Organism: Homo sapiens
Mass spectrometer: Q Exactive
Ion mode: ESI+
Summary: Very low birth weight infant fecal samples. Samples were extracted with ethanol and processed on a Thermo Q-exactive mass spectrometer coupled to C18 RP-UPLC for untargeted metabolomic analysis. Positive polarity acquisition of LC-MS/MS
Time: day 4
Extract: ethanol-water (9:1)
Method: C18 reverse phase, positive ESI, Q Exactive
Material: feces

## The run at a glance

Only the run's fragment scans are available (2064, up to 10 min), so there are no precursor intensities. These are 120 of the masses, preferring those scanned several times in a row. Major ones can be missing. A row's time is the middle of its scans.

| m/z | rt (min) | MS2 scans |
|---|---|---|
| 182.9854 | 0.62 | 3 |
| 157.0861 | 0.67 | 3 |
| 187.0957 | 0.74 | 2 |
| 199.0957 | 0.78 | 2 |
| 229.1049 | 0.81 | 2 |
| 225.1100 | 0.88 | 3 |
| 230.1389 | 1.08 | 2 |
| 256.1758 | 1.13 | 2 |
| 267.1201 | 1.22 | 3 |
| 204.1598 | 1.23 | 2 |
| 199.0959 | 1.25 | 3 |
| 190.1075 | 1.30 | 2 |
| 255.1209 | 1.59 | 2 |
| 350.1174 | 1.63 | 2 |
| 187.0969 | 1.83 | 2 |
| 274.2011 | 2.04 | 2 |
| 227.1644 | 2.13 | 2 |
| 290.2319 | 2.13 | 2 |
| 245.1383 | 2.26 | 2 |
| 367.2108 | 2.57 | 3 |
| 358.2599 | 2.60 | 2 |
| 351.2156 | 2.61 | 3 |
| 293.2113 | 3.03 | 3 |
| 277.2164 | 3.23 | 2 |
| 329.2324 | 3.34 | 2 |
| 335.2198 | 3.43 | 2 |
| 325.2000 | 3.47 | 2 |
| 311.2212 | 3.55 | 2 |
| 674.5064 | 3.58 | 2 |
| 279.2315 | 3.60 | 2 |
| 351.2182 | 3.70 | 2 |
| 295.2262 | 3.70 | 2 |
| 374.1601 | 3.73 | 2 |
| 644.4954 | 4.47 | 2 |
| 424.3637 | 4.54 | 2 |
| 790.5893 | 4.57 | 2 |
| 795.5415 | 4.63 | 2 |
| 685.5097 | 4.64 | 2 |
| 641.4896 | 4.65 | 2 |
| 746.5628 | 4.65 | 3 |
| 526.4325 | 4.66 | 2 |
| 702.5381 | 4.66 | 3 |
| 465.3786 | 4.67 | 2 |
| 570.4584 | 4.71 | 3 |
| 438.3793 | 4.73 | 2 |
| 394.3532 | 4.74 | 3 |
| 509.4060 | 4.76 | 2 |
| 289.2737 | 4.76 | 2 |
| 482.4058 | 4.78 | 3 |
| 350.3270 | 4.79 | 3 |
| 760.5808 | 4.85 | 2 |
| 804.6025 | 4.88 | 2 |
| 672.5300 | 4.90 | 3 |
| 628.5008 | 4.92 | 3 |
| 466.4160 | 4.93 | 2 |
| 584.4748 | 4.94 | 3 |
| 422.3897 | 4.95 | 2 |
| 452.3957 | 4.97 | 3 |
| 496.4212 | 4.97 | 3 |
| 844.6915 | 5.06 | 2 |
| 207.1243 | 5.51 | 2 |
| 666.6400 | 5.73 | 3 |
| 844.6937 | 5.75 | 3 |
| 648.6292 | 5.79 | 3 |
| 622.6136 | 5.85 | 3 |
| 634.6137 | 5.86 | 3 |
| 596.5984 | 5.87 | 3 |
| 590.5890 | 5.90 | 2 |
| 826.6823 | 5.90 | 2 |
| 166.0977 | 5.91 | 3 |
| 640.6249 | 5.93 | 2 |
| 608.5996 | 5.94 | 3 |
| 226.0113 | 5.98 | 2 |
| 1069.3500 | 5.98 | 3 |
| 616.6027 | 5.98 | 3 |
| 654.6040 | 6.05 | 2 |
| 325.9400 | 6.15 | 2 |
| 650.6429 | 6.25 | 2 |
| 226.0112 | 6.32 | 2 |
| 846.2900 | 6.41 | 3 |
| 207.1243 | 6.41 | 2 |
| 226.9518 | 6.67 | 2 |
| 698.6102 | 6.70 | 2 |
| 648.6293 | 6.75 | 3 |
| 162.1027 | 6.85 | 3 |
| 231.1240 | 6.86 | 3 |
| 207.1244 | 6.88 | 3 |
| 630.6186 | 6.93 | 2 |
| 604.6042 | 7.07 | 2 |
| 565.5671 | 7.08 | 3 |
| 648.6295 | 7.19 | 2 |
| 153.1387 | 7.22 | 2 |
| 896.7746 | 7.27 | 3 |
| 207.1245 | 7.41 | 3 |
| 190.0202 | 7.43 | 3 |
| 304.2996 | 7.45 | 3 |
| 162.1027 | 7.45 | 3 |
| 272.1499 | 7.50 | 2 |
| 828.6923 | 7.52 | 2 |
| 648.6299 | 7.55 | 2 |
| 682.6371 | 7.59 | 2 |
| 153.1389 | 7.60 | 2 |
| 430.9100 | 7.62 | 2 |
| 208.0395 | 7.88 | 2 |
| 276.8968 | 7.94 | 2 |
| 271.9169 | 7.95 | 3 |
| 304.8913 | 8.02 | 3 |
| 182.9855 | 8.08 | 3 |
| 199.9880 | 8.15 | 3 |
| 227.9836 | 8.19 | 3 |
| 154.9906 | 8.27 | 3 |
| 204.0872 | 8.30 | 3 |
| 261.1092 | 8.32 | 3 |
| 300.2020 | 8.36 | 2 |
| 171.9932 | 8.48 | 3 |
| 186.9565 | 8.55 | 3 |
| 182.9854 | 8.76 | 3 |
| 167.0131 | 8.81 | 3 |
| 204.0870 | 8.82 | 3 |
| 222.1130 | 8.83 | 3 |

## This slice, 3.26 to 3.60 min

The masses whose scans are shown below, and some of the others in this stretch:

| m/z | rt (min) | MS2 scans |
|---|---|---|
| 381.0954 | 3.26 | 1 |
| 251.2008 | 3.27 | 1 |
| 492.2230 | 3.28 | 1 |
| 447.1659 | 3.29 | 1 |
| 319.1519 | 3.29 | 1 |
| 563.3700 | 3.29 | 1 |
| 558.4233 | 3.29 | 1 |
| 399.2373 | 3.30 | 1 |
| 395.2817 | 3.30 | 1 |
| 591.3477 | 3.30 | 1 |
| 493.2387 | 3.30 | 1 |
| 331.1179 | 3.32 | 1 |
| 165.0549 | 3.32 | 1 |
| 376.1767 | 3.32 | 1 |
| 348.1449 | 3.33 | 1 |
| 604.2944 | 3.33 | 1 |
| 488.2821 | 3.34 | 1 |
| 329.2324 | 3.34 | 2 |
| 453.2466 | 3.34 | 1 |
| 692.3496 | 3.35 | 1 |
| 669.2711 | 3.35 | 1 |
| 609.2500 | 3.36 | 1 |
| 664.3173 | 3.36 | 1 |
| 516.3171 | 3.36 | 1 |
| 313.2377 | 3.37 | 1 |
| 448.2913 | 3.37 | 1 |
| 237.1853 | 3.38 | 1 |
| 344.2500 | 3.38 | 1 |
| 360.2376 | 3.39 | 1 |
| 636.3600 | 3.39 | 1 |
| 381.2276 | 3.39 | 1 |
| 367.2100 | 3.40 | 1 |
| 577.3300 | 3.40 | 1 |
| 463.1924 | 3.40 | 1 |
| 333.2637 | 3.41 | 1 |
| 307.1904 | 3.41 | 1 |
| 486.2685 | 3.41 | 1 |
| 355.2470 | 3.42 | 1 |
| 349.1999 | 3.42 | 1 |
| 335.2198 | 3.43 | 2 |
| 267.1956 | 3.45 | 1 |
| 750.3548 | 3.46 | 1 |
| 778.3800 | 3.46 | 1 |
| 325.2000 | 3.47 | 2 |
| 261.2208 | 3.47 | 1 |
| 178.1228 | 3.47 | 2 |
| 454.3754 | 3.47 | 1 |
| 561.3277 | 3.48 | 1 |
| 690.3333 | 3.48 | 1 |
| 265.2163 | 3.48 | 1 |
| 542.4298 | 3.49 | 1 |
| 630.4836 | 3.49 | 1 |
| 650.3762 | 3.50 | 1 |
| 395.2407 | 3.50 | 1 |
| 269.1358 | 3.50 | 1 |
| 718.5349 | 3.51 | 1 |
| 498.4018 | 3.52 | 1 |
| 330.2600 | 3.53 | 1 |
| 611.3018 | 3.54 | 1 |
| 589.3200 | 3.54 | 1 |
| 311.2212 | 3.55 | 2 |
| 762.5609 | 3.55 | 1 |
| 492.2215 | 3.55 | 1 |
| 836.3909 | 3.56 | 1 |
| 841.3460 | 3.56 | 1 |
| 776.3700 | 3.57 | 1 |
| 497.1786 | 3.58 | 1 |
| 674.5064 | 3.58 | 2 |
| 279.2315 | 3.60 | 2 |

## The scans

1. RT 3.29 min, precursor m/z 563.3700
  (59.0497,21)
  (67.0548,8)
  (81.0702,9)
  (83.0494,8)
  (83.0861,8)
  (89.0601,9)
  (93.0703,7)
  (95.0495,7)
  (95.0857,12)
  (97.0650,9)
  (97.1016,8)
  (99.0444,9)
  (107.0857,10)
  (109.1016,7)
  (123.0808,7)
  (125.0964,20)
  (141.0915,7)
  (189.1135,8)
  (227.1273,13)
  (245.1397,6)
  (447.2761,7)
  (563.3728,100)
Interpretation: Fragments with one fitting formula: 141.0915 C8H13O2+, 109.1016 C8H13+, 107.0857 C8H11+, 97.1016 C7H13+, 95.0857 C7H11+, 93.0703 C7H9+, 89.0601 C4H9O2+, 83.0861 C6H11+, 81.0702 C6H9+, 67.0548 C5H7+, 59.0497 C3H7O+. Possible markers: 89.0601 (polyethylene glycol unit). Formula candidates: C31H51N2O7+, score 0.23.

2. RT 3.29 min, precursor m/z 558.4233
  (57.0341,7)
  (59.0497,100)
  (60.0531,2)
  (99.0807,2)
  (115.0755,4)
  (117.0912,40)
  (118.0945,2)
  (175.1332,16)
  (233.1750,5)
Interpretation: Likely PPG (9), CC(O)COC(C)COC(C)COC(C)COC(C)COC(C)COC(C)COC(C)COC(C)CO (C27H56O10, [M+NH4]+). Likely class: Organooxygen compounds.
Annotated peaks:
- 57.0341 C3H5O+
- 59.0497 C3H7O+
- 115.0755 C6H11O2+
- 117.0912 C6H13O2+
- 175.1332 C9H19O3+
- 233.1750 C12H25O4+
Possible structures for C27H56O10 [M+NH4]+ (probability):
- PPG (9), CC(O)COC(C)COC(C)COC(C)COC(C)COC(C)COC(C)COC(C)COC(C)CO, p=0.89
- not listed, p=0.11

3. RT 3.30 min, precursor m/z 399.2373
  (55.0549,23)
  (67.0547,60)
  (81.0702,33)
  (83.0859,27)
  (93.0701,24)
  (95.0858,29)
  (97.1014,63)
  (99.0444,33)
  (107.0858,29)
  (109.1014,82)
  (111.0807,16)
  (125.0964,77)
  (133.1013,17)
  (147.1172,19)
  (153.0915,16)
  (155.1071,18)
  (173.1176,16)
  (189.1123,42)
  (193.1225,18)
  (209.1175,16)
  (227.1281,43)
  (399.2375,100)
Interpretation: Likely formula C21H34O7 ([M+H]+, ion C21H35O7+).
Annotated peaks:
- 55.0549 C4H7+
- 67.0547 C5H7+
- 81.0702 C6H9+
- 83.0859 C6H11+
- 93.0701 C7H9+
- 95.0858 C7H11+
- 97.1014 C7H13+
- 99.0444 C5H7O2+
- 107.0858 C8H11+
- 109.1014 C8H13+
- 111.0807 C7H11O+
- 125.0964 C8H13O+
- 133.1013 C10H13+
- 147.1172 C11H15+
- 153.0915 C9H13O2+
- 155.1071 C9H15O2+
- 173.1176 C9H17O3+
- 189.1123 C9H17O4+
- 193.1225 C12H17O2+
- 209.1175 C12H17O3+
- 227.1281 C12H19O4+
- 399.2375 C21H35O7+ precursor

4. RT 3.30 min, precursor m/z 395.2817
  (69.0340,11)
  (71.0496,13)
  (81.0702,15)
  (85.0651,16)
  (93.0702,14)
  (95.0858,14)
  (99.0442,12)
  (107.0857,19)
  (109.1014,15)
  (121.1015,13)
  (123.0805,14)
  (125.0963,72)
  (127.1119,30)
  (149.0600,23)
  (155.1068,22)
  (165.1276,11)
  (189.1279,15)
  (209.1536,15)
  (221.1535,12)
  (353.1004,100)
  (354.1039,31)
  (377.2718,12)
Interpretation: Neutral losses: H2O to 377.2718. Fragments with one fitting formula: 121.1015 C9H13+, 109.1014 C8H13+, 107.0857 C8H11+, 95.0858 C7H11+, 93.0702 C7H9+, 81.0702 C6H9+, 71.0496 C4H7O+, 69.0340 C4H5O+.

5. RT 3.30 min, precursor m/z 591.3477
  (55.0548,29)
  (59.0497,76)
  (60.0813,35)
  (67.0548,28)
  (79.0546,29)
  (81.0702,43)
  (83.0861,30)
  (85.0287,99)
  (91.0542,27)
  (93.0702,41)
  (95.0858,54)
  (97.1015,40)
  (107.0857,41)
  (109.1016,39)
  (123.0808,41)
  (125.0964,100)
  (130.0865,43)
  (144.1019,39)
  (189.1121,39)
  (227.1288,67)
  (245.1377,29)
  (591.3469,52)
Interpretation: Fragments with one fitting formula: 109.1016 C8H13+, 107.0857 C8H11+, 97.1015 C7H13+, 95.0858 C7H11+, 93.0702 C7H9+, 91.0542 C7H7+, 85.0287 C4H5O2+, 83.0861 C6H11+, 81.0702 C6H9+, 79.0546 C6H7+, 67.0548 C5H7+, 60.0813 C3H10N+, 59.0497 C3H7O+, 55.0548 C4H7+. Possible markers: 91.0542 (benzyl or tropylium), 85.0287 (the acylcarnitine marker).

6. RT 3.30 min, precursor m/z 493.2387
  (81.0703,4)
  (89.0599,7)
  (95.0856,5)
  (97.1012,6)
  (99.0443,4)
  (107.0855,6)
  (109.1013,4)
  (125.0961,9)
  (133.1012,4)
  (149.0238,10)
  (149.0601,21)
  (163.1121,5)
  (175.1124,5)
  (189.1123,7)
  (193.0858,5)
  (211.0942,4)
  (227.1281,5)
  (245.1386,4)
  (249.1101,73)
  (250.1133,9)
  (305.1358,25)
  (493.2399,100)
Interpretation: Likely formula C24H38O9 ([M+Na]+, ion C24H38NaO9+). A better scan would help confirm this.
Annotated peaks:
- 81.0703 C6H9+
- 89.0599 C4H9O2+
- 95.0856 C7H11+
- 97.1012 C7H13+
- 99.0443 C5H7O2+
- 107.0855 C8H11+
- 109.1013 C8H13+
- 125.0961 C8H13O+
- 133.1012 C10H13+
- 149.0238 C8H5O3+
- 149.0601 C9H9O2+
- 163.1121 C11H15O+
- 175.1124 C12H15O+
- 189.1123 C9H17O4+
- 193.0858 C11H13O3+
- 211.0942 C9H16NaO4+
- 227.1281 C12H19O4+
- 245.1386 C12H21O5+
- 249.1101 C12H18NaO4+
- 305.1358 C15H22NaO5+
- 493.2399 C24H38NaO9+ precursor

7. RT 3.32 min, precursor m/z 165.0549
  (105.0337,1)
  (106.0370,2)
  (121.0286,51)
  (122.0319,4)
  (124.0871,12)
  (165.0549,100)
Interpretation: Ion formula probably C9H9O3+.
Annotated peaks:
- 121.0286 C7H5O2+ loss of C2H4O
- 165.0549 C9H9O3+ precursor

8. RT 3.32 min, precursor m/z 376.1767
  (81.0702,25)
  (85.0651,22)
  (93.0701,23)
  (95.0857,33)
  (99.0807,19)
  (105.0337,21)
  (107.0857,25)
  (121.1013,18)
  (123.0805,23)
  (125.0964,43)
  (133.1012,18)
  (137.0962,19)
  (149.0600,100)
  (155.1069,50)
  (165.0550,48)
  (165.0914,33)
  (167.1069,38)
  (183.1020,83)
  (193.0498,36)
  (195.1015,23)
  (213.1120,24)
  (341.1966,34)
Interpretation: Ion formula probably C20H26NO6+. A better scan would help confirm this.
Annotated peaks:
- 81.0702 C6H9+
- 85.0651 C5H9O+
- 93.0701 C7H9+
- 95.0857 C7H11+
- 99.0807 C6H11O+
- 105.0337 C7H5O+
- 107.0857 C8H11+
- 121.1013 C9H13+
- 123.0805 C8H11O+
- 125.0964 C8H13O+
- 133.1012 C10H13+
- 137.0962 C9H13O+
- 149.0600 C9H9O2+
- 155.1069 C9H15O2+
- 165.0550 C9H9O3+
- 165.0914 C10H13O2+
- 167.1069 C10H15O2+
- 183.1020 C10H15O3+
- 193.0498 C10H9O4+
- 195.1015 C11H15O3+
- 213.1120 C11H17O4+

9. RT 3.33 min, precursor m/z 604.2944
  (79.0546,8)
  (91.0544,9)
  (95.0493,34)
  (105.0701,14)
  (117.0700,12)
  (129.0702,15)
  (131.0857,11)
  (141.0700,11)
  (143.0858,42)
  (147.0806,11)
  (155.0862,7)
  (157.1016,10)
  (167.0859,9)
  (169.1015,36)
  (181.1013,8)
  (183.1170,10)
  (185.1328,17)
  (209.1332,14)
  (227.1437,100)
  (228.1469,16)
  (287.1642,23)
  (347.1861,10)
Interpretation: Likely formula C28H42O13 ([M+NH4]+, ion C28H46NO13+). A better scan would help confirm this.
Annotated peaks:
- 79.0546 C6H7+
- 91.0544 C7H7+
- 95.0493 C6H7O+
- 105.0701 C8H9+
- 117.0700 C9H9+
- 129.0702 C10H9+
- 131.0857 C10H11+
- 141.0700 C11H9+
- 143.0858 C11H11+
- 147.0806 C10H11O+
- 155.0862 C12H11+
- 157.1016 C12H13+
- 167.0859 C13H11+
- 169.1015 C13H13+
- 181.1013 C14H13+
- 183.1170 C14H15+
- 185.1328 C14H17+
- 209.1332 C16H17+
- 227.1437 C16H19O+
- 287.1642 C18H23O3+
- 347.1861 C20H27O5+

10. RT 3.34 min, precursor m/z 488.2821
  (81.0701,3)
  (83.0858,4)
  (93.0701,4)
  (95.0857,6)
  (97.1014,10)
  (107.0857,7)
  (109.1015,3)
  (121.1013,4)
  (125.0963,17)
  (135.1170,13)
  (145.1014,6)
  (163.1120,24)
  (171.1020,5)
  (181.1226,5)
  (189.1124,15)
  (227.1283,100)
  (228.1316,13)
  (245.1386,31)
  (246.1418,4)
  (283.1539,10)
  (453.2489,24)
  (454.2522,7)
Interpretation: Elutes with scan 6, and together they fit one molecule, C24H38O9, as [M+Na]+ there and [M+NH4]+ here. From this scan alone: Fragments with one fitting formula: 145.1014 C11H13+, 135.1170 C10H15+, 107.0857 C8H11+, 97.1014 C7H13+, 95.0857 C7H11+.

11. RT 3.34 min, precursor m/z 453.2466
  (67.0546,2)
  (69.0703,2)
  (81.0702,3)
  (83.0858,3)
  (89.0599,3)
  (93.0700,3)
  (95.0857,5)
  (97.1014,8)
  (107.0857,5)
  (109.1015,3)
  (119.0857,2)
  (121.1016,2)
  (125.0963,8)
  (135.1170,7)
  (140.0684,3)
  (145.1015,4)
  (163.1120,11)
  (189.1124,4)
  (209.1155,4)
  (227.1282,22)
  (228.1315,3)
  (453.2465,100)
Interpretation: Appears at about the same time as scan 6, and together they fit one molecule, C24H38O9, as [M+Na]+ there and [M+H-H2O]+ here. So this ion is probably C24H37O8+.
Annotated peaks:
- 67.0546 C5H7+
- 69.0703 C5H9+
- 81.0702 C6H9+
- 83.0858 C6H11+
- 89.0599 C4H9O2+
- 93.0700 C7H9+
- 95.0857 C7H11+
- 97.1014 C7H13+
- 107.0857 C8H11+
- 109.1015 C8H13+
- 119.0857 C9H11+
- 121.1016 C9H13+
- 125.0963 C8H13O+
- 135.1170 C10H15+
- 145.1015 C11H13+
- 163.1120 C11H15O+
- 189.1124 C9H17O4+
- 227.1282 C12H19O4+
- 453.2465 C24H37O8+ precursor

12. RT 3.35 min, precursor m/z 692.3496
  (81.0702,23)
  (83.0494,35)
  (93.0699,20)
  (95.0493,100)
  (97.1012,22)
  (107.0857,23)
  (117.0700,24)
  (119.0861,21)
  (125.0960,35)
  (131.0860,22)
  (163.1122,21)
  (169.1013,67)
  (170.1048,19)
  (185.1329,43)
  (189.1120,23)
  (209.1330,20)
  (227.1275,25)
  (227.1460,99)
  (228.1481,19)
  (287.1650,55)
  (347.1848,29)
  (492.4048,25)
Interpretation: Fragments with one fitting formula: 169.1013 C13H13+, 131.0860 C10H11+, 119.0861 C9H11+, 117.0700 C9H9+, 107.0857 C8H11+, 97.1012 C7H13+, 93.0699 C7H9+, 81.0702 C6H9+.

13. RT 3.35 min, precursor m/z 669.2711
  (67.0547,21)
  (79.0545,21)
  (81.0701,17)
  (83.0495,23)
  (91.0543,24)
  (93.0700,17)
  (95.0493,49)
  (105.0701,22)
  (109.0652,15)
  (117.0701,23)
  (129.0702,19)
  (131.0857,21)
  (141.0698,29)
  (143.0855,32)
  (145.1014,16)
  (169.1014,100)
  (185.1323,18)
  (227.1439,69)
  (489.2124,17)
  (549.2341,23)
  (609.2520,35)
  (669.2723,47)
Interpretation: Likely formula C30H46O15 ([M+Na]+, ion C30H46NaO15+). Another ion of the same compound would help confirm this.
Annotated peaks:
- 67.0547 C5H7+
- 79.0545 C6H7+
- 81.0701 C6H9+
- 83.0495 C5H7O+
- 91.0543 C7H7+
- 93.0700 C7H9+
- 95.0493 C6H7O+
- 105.0701 C8H9+
- 109.0652 C7H9O+
- 117.0701 C9H9+
- 129.0702 C10H9+
- 131.0857 C10H11+
- 141.0698 C11H9+
- 143.0855 C11H11+
- 145.1014 C11H13+
- 169.1014 C13H13+
- 185.1323 C14H17+
- 227.1439 C16H19O+
- 489.2124 C24H34NaO9+
- 609.2520 C28H42NaO13+ loss of C2H4O2
- 669.2723 C30H46NaO15+ precursor

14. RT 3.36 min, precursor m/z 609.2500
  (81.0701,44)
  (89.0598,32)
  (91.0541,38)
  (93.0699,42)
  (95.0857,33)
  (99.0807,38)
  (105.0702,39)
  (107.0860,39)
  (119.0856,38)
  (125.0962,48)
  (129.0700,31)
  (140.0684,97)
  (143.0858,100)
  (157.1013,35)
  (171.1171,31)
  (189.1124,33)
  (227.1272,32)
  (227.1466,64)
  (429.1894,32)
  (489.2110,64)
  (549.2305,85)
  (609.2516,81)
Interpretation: Elutes with scan 9, and the two masses fit one molecule, C28H42O13, as [M+NH4]+ there and [M+Na]+ here. So this ion is probably C28H42NaO13+.
Annotated peaks:
- 81.0701 C6H9+
- 89.0598 C4H9O2+
- 91.0541 C7H7+
- 93.0699 C7H9+
- 95.0857 C7H11+
- 99.0807 C6H11O+
- 105.0702 C8H9+
- 107.0860 C8H11+
- 119.0856 C9H11+
- 125.0962 C8H13O+
- 129.0700 C10H9+
- 143.0858 C11H11+
- 157.1013 C12H13+
- 171.1171 C13H15+
- 189.1124 C9H17O4+
- 429.1894 C22H30NaO7+
- 549.2305 C26H38NaO11+ loss of C2H4O2
- 609.2516 C28H42NaO13+ precursor

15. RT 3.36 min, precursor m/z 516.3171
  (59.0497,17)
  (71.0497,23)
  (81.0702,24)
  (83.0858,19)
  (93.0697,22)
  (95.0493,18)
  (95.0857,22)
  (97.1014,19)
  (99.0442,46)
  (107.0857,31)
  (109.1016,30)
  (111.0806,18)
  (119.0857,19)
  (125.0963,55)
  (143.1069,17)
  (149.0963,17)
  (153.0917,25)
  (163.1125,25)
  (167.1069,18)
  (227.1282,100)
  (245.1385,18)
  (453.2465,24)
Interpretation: Ion formula probably C26H46NO9+.
Annotated peaks:
- 59.0497 C3H7O+
- 71.0497 C4H7O+
- 81.0702 C6H9+
- 83.0858 C6H11+
- 93.0697 C7H9+
- 95.0493 C6H7O+
- 95.0857 C7H11+
- 97.1014 C7H13+
- 99.0442 C5H7O2+
- 107.0857 C8H11+
- 109.1016 C8H13+
- 111.0806 C7H11O+
- 119.0857 C9H11+
- 125.0963 C8H13O+
- 143.1069 C8H15O2+
- 149.0963 C10H13O+
- 153.0917 C9H13O2+
- 163.1125 C11H15O+
- 167.1069 C10H15O2+
- 227.1282 C12H19O4+
- 245.1385 C12H21O5+
- 453.2465 C24H37O8+
Possible structures for C26H42O9 [M+NH4]+ (probability):
- Pseudomonic acid D, CC(=CC(=O)OCCCCC=CCCC(=O)O)CC1OCC(CC2OC2C(C)C(C)O)C(O)C1O, p=0.43
- not listed, p=0.57

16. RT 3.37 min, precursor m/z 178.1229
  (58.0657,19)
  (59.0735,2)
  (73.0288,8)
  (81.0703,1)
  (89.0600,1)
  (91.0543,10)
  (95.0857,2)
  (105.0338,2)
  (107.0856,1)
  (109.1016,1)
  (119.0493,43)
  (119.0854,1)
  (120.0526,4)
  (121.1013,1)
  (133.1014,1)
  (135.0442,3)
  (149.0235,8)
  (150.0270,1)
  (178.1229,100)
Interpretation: The ion is C11H16NO+.
Annotated peaks:
- 58.0657 C3H8N+
- 91.0543 C7H7+ loss of C4H9NO
- 119.0493 C8H7O+ loss of C3H9N
- 178.1229 C11H16NO+ precursor
Possible structures for C11H16NO [M]+ (probability):
- (3-formylphenyl)methyl-trimethylazanium, C[N+](C)(C)Cc1cccc(C=O)c1, p=0.34
- (2-formylphenyl)methyl-trimethylazanium, C[N+](C)(C)Cc1ccccc1C=O, p=0.27
- trimethyl(phenacyl)azanium, C[N+](C)(C)CC(=O)c1ccccc1, p=0.16
- (4-formylphenyl)methyl-trimethylazanium, C[N+](C)(C)Cc1ccc(C=O)cc1, p=0.04
- not listed, p=0.19

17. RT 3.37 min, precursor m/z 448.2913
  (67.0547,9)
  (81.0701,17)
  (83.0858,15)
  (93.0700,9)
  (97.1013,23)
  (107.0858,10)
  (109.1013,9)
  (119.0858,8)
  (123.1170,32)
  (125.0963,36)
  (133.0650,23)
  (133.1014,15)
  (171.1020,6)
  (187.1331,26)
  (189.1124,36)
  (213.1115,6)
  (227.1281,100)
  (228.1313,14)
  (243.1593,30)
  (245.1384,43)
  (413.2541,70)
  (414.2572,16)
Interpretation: Ion formula probably C22H42NO8+.
Annotated peaks:
- 67.0547 C5H7+
- 81.0701 C6H9+
- 83.0858 C6H11+
- 93.0700 C7H9+
- 97.1013 C7H13+
- 107.0858 C8H11+
- 109.1013 C8H13+
- 119.0858 C9H11+
- 123.1170 C9H15+
- 125.0963 C8H13O+
- 133.0650 C9H9O+
- 133.1014 C10H13+
- 171.1020 C9H15O3+
- 187.1331 C10H19O3+
- 189.1124 C9H17O4+
- 213.1115 C11H17O4+
- 227.1281 C12H19O4+
- 243.1593 C13H23O4+
- 245.1384 C12H21O5+
- 413.2541 C22H37O7+ loss of H2O + NH3

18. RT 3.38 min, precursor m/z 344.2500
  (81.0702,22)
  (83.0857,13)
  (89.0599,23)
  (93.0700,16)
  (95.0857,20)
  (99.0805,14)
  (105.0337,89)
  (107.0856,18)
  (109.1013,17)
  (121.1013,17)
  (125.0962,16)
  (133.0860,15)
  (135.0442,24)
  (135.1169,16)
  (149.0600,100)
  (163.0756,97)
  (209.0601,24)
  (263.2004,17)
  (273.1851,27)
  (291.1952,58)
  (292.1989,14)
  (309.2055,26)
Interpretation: Fragments with one fitting formula: 135.1169 C10H15+, 121.1013 C9H13+, 109.1013 C8H13+, 107.0856 C8H11+, 95.0857 C7H11+, 93.0700 C7H9+, 89.0599 C4H9O2+, 83.0857 C6H11+, 81.0702 C6H9+. Possible markers: 89.0599 (polyethylene glycol unit).

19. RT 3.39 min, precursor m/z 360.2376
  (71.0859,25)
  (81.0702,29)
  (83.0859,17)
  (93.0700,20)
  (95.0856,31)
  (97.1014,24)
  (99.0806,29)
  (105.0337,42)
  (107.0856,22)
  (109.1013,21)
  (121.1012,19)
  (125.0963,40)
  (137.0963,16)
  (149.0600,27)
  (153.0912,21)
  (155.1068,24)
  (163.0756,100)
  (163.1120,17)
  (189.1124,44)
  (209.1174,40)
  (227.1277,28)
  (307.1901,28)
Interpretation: Likely formula C18H30O6 ([M+NH4]+, ion C18H34NO6+). A better scan would help confirm this.
Annotated peaks:
- 71.0859 C5H11+
- 81.0702 C6H9+
- 83.0859 C6H11+
- 93.0700 C7H9+
- 95.0856 C7H11+
- 97.1014 C7H13+
- 99.0806 C6H11O+
- 105.0337 C7H5O+
- 107.0856 C8H11+
- 109.1013 C8H13+
- 121.1012 C9H13+
- 125.0963 C8H13O+
- 137.0963 C9H13O+
- 149.0600 C9H9O2+
- 153.0912 C9H13O2+
- 155.1068 C9H15O2+
- 163.0756 C10H11O2+
- 163.1120 C11H15O+
- 189.1124 C9H17O4+
- 227.1277 C12H19O4+
- 307.1901 C18H27O4+ loss of 2 H2O + NH3

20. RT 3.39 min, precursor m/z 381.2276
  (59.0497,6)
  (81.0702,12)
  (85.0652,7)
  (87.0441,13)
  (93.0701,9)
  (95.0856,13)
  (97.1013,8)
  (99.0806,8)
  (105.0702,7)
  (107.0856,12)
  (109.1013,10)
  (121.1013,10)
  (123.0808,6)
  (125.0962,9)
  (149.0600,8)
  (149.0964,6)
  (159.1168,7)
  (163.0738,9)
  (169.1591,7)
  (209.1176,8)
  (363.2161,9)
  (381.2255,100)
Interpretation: Ion formula probably C21H33O6+. A better scan would help confirm this.
Annotated peaks:
- 59.0497 C3H7O+
- 81.0702 C6H9+
- 85.0652 C5H9O+
- 87.0441 C4H7O2+
- 93.0701 C7H9+
- 95.0856 C7H11+
- 97.1013 C7H13+
- 99.0806 C6H11O+
- 105.0702 C8H9+
- 107.0856 C8H11+
- 109.1013 C8H13+
- 121.1013 C9H13+
- 123.0808 C8H11O+
- 125.0962 C8H13O+
- 149.0600 C9H9O2+
- 149.0964 C10H13O+
- 159.1168 C12H15+
- 169.1591 C11H21O+
- 209.1176 C12H17O3+
- 363.2161 C21H31O5+ loss of H2O
- 381.2255 C21H33O6+ precursor

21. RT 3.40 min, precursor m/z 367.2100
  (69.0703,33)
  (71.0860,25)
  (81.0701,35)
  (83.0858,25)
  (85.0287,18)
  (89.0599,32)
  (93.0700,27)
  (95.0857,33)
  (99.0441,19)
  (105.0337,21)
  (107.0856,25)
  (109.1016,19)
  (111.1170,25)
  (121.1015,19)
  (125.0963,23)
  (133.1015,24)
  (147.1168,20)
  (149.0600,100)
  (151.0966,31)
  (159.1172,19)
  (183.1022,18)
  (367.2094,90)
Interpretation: Ion formula probably C20H31O6+. Another ion of the same compound would help confirm this.
Annotated peaks:
- 69.0703 C5H9+
- 71.0860 C5H11+
- 81.0701 C6H9+
- 83.0858 C6H11+
- 85.0287 C4H5O2+
- 89.0599 C4H9O2+
- 93.0700 C7H9+
- 95.0857 C7H11+
- 99.0441 C5H7O2+
- 105.0337 C7H5O+
- 107.0856 C8H11+
- 109.1016 C8H13+
- 111.1170 C8H15+
- 121.1015 C9H13+
- 125.0963 C8H13O+
- 133.1015 C10H13+
- 147.1168 C11H15+
- 149.0600 C9H9O2+
- 151.0966 C6H15O4+
- 159.1172 C12H15+
- 183.1022 C10H15O3+
- 367.2094 C20H31O6+ precursor

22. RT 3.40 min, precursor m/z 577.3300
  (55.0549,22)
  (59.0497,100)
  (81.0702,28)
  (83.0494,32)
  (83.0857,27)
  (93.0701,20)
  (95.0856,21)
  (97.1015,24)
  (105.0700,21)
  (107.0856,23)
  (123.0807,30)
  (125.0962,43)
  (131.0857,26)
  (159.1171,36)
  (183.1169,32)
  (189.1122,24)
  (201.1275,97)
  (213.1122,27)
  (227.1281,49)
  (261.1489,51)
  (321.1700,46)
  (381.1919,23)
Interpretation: Fragments with one fitting formula: 159.1171 C12H15+, 131.0857 C10H11+, 107.0856 C8H11+, 105.0700 C8H9+, 97.1015 C7H13+, 95.0856 C7H11+, 93.0701 C7H9+, 83.0857 C6H11+, 81.0702 C6H9+, 59.0497 C3H7O+, 55.0549 C4H7+. Formula candidates: C32H50O7P+, score 0.30.

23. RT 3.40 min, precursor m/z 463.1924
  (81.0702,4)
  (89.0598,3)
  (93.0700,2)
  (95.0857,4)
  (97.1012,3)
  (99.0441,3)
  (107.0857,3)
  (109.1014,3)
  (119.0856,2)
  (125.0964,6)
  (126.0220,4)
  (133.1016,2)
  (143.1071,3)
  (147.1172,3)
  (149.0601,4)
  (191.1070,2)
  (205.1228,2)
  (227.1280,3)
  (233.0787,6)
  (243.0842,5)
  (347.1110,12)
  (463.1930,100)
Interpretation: Ion formula probably C22H32NaO9+. A better scan would help confirm this.
Annotated peaks:
- 81.0702 C6H9+
- 89.0598 C4H9O2+
- 93.0700 C7H9+
- 95.0857 C7H11+
- 97.1012 C7H13+
- 99.0441 C5H7O2+
- 107.0857 C8H11+
- 109.1014 C8H13+
- 119.0856 C9H11+
- 125.0964 C8H13O+
- 133.1016 C10H13+
- 143.1071 C8H15O2+
- 147.1172 C11H15+
- 149.0601 C9H9O2+
- 191.1070 C12H15O2+
- 205.1228 C13H17O2+
- 227.1280 C12H19O4+
- 233.0787 C11H14NaO4+
- 243.0842 C9H16NaO6+
- 347.1110 C16H20NaO7+
- 463.1930 C22H32NaO9+ precursor

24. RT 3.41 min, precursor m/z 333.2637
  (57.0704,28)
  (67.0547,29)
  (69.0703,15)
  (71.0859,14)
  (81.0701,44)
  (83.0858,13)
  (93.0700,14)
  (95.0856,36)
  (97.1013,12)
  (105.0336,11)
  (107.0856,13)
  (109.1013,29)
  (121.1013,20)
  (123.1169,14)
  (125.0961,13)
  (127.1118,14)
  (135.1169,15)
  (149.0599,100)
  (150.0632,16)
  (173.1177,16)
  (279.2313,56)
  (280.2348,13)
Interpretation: The ion is C18H37O5+. Likely class: Fatty Acyls.
Annotated peaks:
- 57.0704 C4H9+
- 67.0547 C5H7+
- 69.0703 C5H9+
- 71.0859 C5H11+
- 81.0701 C6H9+
- 83.0858 C6H11+
- 93.0700 C7H9+
- 95.0856 C7H11+
- 97.1013 C7H13+
- 105.0336 C7H5O+
- 107.0856 C8H11+
- 109.1013 C8H13+
- 121.1013 C9H13+
- 123.1169 C9H15+
- 125.0961 C8H13O+
- 127.1118 C8H15O+
- 135.1169 C10H15+
- 173.1177 C9H17O3+
- 279.2313 C18H31O2+ loss of 3 H2O

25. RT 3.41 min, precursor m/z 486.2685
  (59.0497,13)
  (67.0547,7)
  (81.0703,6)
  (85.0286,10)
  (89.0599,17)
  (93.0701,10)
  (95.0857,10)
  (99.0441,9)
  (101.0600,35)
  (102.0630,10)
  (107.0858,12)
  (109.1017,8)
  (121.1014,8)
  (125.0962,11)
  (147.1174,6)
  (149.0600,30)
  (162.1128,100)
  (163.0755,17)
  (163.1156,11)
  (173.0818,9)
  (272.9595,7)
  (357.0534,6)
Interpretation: Fragments with one fitting formula: 147.1174 C11H15+, 121.1014 C9H13+, 109.1017 C8H13+, 107.0858 C8H11+, 95.0857 C7H11+, 93.0701 C7H9+, 89.0599 C4H9O2+, 85.0286 C4H5O2+, 81.0703 C6H9+, 67.0547 C5H7+, 59.0497 C3H7O+. Possible markers: 89.0599 (polyethylene glycol unit). Formula candidates: C24H40NO9+, score 0.24.

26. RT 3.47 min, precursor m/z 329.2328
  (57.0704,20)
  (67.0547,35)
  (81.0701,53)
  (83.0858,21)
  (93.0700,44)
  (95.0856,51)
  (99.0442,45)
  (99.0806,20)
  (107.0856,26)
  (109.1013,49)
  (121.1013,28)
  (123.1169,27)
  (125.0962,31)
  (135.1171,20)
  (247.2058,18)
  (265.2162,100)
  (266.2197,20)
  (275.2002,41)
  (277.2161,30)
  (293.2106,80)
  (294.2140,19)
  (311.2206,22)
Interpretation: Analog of Nephromopsic acid (CCCCCCCCCCCCCC1OC(=O)C(C)C1C(=O)O); mass difference +1.9793, +O -CH2. That gives C18H32O5 ([M+H]+). Treat the relationship as a lead only.
Annotated peaks:
- 57.0704 C4H9+
- 67.0547 C5H7+
- 81.0701 C6H9+
- 83.0858 C6H11+
- 93.0700 C7H9+
- 95.0856 C7H11+
- 99.0442 C5H7O2+
- 99.0806 C6H11O+
- 107.0856 C8H11+
- 109.1013 C8H13+
- 121.1013 C9H13+
- 123.1169 C9H15+
- 125.0962 C8H13O+
- 135.1171 C10H15+
- 247.2058 C17H27O+
- 265.2162 C17H29O2+ loss of CH2O2 + H2O
- 275.2002 C18H27O2+ loss of 3 H2O
- 293.2106 C18H29O3+ loss of 2 H2O
- 311.2206 C18H31O4+ loss of H2O

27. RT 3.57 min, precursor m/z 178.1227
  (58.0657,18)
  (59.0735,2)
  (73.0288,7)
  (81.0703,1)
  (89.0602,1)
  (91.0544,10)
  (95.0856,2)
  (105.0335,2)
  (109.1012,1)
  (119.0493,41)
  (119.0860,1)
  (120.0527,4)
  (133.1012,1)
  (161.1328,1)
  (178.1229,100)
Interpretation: The ion is C11H16NO+.
Annotated peaks:
- 58.0657 C3H8N+
- 91.0544 C7H7+ loss of C4H9NO
- 95.0856 C7H11+ loss of C4H5NO
- 105.0335 C7H5O+ loss of C4H11N
- 119.0493 C8H7O+ loss of C3H9N
- 178.1229 C11H16NO+ precursor
Possible structures for C11H16NO [M]+ (probability):
- (2-formylphenyl)methyl-trimethylazanium, C[N+](C)(C)Cc1ccccc1C=O, p=0.16
- trimethyl(phenacyl)azanium, C[N+](C)(C)CC(=O)c1ccccc1, p=0.09
- (3-formylphenyl)methyl-trimethylazanium, C[N+](C)(C)Cc1cccc(C=O)c1, p=0.06
- not listed, p=0.69

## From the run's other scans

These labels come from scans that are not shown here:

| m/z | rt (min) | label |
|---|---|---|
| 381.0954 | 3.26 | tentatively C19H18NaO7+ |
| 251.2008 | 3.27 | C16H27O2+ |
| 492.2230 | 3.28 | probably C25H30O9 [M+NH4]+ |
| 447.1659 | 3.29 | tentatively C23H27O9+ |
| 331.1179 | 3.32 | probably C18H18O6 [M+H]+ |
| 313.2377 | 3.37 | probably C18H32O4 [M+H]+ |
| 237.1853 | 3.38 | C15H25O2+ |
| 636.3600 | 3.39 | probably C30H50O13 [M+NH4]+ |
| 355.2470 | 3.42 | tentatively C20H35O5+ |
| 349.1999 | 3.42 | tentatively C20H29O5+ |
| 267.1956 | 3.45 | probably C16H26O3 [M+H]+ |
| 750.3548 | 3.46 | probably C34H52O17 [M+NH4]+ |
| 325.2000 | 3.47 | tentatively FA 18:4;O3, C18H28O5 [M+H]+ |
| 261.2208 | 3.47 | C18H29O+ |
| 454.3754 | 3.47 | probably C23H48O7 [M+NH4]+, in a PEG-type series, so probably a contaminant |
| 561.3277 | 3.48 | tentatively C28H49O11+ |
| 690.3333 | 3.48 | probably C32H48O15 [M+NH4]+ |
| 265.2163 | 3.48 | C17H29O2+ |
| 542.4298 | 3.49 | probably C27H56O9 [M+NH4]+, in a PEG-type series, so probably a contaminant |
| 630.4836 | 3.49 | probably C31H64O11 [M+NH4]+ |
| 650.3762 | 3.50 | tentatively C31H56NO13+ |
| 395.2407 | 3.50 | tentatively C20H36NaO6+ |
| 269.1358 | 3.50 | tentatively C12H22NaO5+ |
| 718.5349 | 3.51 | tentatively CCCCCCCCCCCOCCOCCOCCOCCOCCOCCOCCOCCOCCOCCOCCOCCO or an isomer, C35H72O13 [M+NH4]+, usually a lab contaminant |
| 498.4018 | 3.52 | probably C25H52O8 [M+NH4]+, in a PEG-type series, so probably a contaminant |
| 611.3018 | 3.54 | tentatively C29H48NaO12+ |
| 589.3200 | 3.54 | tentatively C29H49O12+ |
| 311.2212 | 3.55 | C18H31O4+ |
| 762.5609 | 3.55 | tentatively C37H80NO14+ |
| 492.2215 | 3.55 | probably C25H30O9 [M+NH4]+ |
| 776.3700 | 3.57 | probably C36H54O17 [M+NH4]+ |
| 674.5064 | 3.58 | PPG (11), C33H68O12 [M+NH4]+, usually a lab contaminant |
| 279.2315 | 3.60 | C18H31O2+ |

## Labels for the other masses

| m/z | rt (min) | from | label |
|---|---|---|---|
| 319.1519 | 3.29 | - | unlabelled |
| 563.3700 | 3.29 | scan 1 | unlabelled |
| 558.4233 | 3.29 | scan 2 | likely PPG (9), C27H56O10 [M+NH4]+, usually a lab contaminant |
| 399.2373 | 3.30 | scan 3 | probably C21H34O7 [M+H]+ |
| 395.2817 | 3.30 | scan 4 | unlabelled |
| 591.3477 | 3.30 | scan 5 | unlabelled |
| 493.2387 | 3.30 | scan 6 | probably C24H38O9 [M+Na]+ |
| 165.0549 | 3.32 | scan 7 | tentatively C9H9O3+ |
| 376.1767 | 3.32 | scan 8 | tentatively C20H26NO6+ |
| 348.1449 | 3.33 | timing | probably [M+NH4]+ of the molecule that gives 331.1179 (C18H18O6) |
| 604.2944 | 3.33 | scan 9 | probably C28H42O13 [M+NH4]+ |
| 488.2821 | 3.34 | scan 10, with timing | probably [M+NH4]+ of the molecule that gives 493.2387 (C24H38O9) |
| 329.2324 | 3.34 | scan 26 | probably C18H32O5 [M+H]+ |
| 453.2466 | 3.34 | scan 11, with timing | probably [M+H-H2O]+ of the molecule that gives 493.2387 (C24H38O9) |
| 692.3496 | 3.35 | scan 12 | unlabelled |
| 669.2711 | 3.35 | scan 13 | probably C30H46O15 [M+Na]+ |
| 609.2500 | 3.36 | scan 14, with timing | probably [M+Na]+ of the molecule that gives 604.2944 (C28H42O13) |
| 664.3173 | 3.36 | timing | probably [M+NH4]+ of the molecule that gives 669.2711 (C30H46O15) |
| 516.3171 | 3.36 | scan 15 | tentatively C26H46NO9+ |
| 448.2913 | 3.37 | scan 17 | tentatively C22H42NO8+ |
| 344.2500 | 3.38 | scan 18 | unlabelled |
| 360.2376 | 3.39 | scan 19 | probably C18H30O6 [M+NH4]+ |
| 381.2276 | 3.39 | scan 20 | tentatively C21H33O6+ |
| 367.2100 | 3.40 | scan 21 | tentatively C20H31O6+ |
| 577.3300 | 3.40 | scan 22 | unlabelled |
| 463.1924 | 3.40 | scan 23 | tentatively C22H32NaO9+ |
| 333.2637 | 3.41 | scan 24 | C18H37O5+ |
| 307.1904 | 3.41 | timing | probably [M+H-H2O]+ of the molecule that gives 325.2000 (tentatively FA 18:4;O3) |
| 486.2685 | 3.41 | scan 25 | unlabelled |
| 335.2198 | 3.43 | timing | probably [M+Na]+ of the molecule that gives 313.2377 (C18H32O4) |
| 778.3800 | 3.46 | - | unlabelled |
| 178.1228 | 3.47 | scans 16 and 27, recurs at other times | C11H16NO+ (perhaps background, or a peak's tail) |
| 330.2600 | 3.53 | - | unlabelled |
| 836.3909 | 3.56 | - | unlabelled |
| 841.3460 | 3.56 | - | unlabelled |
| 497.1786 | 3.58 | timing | probably [M+Na]+ of the molecule that gives 492.2215 (C25H30O9) |

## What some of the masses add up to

- At 3.30 min, 3 masses probably come from one molecule, C24H38O9: 493.2387 [M+Na]+, 488.2821 [M+NH4]+ and 453.2466 [M+H-H2O]+.
- At 3.32 min, 2 masses probably come from one molecule, C18H18O6: 331.1179 [M+H]+ and 348.1449 [M+NH4]+.
- At 3.33 min, 2 masses probably come from one molecule, C28H42O13: 604.2944 [M+NH4]+ and 609.2500 [M+Na]+.
- At 3.35 min, 2 masses probably come from one molecule, C30H46O15: 669.2711 [M+Na]+ and 664.3173 [M+NH4]+.
- At 3.37 min, 2 masses probably come from one molecule, C18H32O4: 313.2377 [M+H]+ and 335.2198 [M+Na]+.
- At 3.47 min, 2 masses probably come from one molecule, tentatively FA 18:4;O3 (C18H28O5): 325.2000 [M+H]+ and 307.1904 [M+H-H2O]+.
- At 3.55 min, 2 masses probably come from one molecule, C25H30O9: 492.2215 [M+NH4]+ and 497.1786 [M+Na]+.